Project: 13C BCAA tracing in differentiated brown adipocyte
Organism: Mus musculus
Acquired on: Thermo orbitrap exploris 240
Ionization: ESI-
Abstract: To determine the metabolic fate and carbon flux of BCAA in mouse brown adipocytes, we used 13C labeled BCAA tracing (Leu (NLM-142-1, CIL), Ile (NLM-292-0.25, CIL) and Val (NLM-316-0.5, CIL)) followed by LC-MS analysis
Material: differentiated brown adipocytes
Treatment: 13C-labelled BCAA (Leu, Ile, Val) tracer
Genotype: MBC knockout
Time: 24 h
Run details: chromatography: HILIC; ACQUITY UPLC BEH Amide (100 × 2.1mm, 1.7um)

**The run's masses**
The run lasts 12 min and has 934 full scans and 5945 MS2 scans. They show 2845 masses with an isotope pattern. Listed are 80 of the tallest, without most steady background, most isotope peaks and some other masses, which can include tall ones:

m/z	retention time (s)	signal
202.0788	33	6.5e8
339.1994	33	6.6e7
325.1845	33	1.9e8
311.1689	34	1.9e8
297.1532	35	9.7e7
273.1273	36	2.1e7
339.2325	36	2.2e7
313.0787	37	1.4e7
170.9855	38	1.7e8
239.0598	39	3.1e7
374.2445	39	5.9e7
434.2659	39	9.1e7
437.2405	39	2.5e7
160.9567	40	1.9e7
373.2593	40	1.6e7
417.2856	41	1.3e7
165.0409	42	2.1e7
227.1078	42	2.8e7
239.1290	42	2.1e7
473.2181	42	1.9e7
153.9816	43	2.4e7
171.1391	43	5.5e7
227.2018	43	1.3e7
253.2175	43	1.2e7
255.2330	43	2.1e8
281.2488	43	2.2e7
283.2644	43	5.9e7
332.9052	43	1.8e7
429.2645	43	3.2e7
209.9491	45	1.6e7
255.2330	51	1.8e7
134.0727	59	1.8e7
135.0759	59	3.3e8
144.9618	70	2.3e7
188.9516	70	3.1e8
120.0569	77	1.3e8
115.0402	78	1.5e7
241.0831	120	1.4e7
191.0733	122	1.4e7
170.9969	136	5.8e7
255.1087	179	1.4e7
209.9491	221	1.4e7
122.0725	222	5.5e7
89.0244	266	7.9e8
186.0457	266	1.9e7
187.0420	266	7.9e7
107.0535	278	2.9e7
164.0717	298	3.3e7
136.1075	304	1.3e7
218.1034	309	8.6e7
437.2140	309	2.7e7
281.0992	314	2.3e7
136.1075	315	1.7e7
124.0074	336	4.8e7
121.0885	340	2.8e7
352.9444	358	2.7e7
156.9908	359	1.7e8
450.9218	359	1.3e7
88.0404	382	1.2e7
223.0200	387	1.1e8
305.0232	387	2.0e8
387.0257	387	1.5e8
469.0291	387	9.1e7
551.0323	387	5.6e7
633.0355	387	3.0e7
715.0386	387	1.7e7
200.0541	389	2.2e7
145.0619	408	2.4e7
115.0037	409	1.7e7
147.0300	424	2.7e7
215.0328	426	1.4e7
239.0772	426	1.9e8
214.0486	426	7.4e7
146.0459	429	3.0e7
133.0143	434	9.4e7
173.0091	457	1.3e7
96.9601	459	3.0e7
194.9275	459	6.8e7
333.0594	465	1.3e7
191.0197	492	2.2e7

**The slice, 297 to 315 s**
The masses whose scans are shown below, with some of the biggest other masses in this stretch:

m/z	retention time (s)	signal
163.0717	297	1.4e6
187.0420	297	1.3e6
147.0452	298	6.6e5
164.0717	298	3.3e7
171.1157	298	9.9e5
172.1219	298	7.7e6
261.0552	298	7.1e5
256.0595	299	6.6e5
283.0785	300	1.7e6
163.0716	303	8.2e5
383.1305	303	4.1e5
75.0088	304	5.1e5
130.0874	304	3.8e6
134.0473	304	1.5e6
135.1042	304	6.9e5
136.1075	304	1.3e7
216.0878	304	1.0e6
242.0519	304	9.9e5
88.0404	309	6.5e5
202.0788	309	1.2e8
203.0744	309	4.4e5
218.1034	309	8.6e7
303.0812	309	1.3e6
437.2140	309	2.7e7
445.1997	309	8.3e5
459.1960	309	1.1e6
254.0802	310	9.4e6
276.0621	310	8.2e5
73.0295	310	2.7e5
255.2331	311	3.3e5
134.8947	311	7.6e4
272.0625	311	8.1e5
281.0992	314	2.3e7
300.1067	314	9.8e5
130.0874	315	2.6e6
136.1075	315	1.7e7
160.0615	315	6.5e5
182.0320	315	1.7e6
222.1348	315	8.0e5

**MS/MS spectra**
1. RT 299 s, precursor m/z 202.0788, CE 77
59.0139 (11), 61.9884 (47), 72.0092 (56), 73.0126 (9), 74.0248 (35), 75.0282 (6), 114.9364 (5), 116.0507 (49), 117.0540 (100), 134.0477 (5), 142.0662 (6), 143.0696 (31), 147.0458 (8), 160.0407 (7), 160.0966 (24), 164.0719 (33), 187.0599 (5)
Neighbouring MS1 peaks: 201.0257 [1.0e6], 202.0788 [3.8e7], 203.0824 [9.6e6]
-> No annotation.

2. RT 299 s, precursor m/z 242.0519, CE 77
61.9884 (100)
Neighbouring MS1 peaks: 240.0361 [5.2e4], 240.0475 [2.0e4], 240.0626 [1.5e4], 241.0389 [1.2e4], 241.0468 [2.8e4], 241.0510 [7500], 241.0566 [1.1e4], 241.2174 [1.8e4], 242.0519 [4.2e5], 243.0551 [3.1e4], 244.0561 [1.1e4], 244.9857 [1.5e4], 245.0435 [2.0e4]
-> Tentative composition C6H12NO9-. This scan alone may not settle the call. (p = 0.82)

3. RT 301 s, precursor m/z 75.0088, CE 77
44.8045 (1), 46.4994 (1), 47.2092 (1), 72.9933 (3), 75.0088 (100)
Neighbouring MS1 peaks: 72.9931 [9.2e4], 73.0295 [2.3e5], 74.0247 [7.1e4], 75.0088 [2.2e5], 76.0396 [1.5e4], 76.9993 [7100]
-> Composition C2H3O3-; not identified further. This scan alone may not settle the call.

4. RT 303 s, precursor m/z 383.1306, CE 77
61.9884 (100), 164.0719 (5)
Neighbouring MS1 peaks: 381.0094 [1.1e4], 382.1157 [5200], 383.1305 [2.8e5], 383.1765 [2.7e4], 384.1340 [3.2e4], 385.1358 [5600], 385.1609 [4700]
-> Formula candidates: C13H23N2O11- 0.82.

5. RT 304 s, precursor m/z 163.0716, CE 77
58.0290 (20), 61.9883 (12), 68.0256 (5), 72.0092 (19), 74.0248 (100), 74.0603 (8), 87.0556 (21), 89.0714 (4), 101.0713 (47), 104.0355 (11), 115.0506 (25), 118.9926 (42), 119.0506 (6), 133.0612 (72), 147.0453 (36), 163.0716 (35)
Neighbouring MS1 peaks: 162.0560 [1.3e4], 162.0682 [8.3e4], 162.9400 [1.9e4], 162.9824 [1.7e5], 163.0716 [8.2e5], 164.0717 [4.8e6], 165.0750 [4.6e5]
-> Losses from the precursor: CH2O to 133.0612, C3H9NO2 to 72.0092. By mass alone: 104.0355 C3H6NO3-, 74.0248 C2H4NO2-, 72.0092 C2H2NO2-.

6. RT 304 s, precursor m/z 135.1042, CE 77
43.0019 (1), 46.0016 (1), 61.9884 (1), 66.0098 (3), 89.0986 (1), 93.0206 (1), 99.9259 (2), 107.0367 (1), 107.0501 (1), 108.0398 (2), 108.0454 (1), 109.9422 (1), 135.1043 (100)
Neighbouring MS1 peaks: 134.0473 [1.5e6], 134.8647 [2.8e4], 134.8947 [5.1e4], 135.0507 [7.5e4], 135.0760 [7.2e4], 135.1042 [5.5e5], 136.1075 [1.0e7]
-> Losses from the precursor: CH2O2 to 89.0986.

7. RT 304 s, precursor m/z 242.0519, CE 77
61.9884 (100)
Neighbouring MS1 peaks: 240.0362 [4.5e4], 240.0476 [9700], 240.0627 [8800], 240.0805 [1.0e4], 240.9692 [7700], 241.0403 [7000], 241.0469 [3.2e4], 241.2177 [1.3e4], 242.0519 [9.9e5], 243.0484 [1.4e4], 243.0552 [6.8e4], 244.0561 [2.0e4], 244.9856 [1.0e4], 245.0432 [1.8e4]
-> Tentative composition C6H12NO9-. (p = 0.78)

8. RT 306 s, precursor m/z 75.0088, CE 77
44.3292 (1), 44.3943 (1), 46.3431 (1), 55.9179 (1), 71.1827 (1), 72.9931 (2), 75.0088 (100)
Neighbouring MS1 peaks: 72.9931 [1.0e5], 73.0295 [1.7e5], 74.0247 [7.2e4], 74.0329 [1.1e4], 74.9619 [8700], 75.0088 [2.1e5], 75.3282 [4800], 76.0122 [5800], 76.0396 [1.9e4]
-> Composition C2H3O3-; not identified further. This scan alone may not settle the call.

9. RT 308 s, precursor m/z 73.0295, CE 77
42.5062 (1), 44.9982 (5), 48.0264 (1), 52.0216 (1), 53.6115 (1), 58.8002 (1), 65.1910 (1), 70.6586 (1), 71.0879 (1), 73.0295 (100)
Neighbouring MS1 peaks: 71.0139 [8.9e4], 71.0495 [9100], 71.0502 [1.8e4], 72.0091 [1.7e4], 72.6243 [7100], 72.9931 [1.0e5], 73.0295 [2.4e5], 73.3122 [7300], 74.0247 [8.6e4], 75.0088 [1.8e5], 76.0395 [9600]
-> Composition C3H5O2-; not identified further.

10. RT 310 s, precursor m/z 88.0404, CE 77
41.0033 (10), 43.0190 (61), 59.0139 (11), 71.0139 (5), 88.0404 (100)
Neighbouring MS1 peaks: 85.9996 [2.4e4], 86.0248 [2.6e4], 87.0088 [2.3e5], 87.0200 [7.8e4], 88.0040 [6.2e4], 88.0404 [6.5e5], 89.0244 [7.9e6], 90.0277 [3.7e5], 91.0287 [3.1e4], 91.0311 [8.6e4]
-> Composition C3H6NO2-; not identified further. (p = 1.00).
Peaks: 88.0404: precursor | 71.0139: C3H3O2- (NH3 lost) | 59.0139: C2H3O2- (CH3N lost) | 43.0190: C2H3O- (CH3NO lost) | 41.0033: C2HO- (CH5NO lost)

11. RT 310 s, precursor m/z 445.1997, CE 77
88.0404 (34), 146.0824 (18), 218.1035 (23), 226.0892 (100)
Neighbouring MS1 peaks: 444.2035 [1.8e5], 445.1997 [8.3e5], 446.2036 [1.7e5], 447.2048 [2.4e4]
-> By mass alone: 146.0824 C6H12NO3-, 88.0404 C3H6NO2-.

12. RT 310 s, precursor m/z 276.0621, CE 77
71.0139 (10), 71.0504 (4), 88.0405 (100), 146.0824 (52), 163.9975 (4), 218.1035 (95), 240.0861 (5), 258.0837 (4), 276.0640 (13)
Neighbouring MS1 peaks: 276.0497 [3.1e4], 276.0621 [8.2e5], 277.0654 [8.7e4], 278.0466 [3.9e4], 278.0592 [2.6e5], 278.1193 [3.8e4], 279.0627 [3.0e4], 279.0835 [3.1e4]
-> Composition C9H16ClNNaO5-; not identified further. This ion alone may not settle the call. (p = 0.98).
Peaks: 276.0640: precursor | 240.0861: C9H15NNaO5- (HCl lost) | 218.1035: C9H16NO5- (ClNa lost) | 146.0824: C6H12NO3- | 88.0405: C3H6NO2- | 71.0504: C4H7O- | 71.0139: C3H3O2-

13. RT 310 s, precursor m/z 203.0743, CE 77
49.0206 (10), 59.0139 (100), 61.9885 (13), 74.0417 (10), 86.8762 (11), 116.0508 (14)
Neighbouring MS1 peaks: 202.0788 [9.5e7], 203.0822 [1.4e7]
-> By mass alone: 59.0139 C2H3O2-. Formula candidates: C9H15O3S- 0.09. The spectrum may be mixed.

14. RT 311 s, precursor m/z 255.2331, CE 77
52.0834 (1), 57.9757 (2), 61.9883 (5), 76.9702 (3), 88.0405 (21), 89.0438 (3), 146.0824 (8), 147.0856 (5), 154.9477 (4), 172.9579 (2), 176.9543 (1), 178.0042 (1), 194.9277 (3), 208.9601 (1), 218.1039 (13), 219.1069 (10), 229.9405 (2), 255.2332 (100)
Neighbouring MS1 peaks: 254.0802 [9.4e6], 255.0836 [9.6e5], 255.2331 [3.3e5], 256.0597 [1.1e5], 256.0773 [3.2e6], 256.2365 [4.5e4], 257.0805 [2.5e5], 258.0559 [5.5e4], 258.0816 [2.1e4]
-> Tentative composition C16H31O2-. The spectrum may be mixed.

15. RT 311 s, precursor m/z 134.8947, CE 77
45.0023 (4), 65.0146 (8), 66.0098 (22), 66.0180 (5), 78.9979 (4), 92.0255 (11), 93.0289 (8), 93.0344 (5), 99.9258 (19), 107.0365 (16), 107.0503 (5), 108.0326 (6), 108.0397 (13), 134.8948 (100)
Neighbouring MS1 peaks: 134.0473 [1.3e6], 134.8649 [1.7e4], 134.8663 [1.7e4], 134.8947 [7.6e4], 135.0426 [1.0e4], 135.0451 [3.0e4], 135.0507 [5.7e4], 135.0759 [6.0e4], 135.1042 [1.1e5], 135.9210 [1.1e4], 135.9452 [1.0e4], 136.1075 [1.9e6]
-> Unknown. The spectrum may be mixed.

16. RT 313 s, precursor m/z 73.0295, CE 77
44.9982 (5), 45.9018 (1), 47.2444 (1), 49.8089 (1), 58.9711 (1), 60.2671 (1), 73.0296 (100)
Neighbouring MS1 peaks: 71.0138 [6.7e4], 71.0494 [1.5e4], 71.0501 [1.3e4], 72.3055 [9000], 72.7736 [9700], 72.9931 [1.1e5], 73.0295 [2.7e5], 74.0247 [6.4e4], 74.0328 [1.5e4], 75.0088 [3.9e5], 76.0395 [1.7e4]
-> Composition C3H5O2-; not identified further.

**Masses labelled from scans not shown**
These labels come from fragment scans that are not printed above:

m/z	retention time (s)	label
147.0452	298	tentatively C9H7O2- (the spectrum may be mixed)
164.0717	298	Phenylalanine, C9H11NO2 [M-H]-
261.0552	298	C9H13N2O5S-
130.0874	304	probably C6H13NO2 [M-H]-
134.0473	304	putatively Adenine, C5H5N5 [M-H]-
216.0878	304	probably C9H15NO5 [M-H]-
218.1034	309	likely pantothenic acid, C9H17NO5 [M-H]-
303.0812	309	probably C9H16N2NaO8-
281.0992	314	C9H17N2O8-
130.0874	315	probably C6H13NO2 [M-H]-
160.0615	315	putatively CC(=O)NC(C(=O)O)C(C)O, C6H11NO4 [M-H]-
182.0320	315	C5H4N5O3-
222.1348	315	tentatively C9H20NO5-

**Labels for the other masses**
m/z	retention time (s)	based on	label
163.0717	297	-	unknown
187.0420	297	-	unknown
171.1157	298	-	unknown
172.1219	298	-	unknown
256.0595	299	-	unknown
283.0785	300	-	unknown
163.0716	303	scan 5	unknown
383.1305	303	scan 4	unknown
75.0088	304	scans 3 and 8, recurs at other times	probably C2H3O3- (perhaps background, or a peak's tail)
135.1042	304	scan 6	unknown
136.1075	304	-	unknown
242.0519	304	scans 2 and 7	tentatively C6H12NO9-
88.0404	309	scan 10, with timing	C3H6NO2-, probably an in-source fragment of the molecule that gives 276.0621 (C9H16ClNNaO5-)
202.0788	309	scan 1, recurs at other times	unknown (perhaps background, or a peak's tail)
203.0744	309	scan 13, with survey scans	probably an isotope peak of 202.0788
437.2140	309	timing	probably [2M-H]- of the molecule that gives 218.1034 (likely pantothenic acid)
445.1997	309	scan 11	unknown
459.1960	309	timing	probably [2M+Na-2H]- of the molecule that gives 218.1034 (likely pantothenic acid)
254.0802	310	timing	probably [M+Cl]- of the molecule that gives 218.1034 (likely pantothenic acid)
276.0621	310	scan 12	probably C9H16ClNNaO5-
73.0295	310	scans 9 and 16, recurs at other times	probably C3H5O2- (perhaps background, or a peak's tail)
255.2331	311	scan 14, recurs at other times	tentatively C16H31O2- (the spectrum may be mixed) (perhaps background, or a peak's tail)
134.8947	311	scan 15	unknown
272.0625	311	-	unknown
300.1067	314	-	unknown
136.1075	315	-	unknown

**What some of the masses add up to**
- At 309 s, 4 masses probably come from one molecule, likely pantothenic acid (C9H17NO5): 218.1034 [M-H]-, 254.0802 [M+Cl]-, 437.2140 [2M-H]- and 459.1960 [2M+Na-2H]-.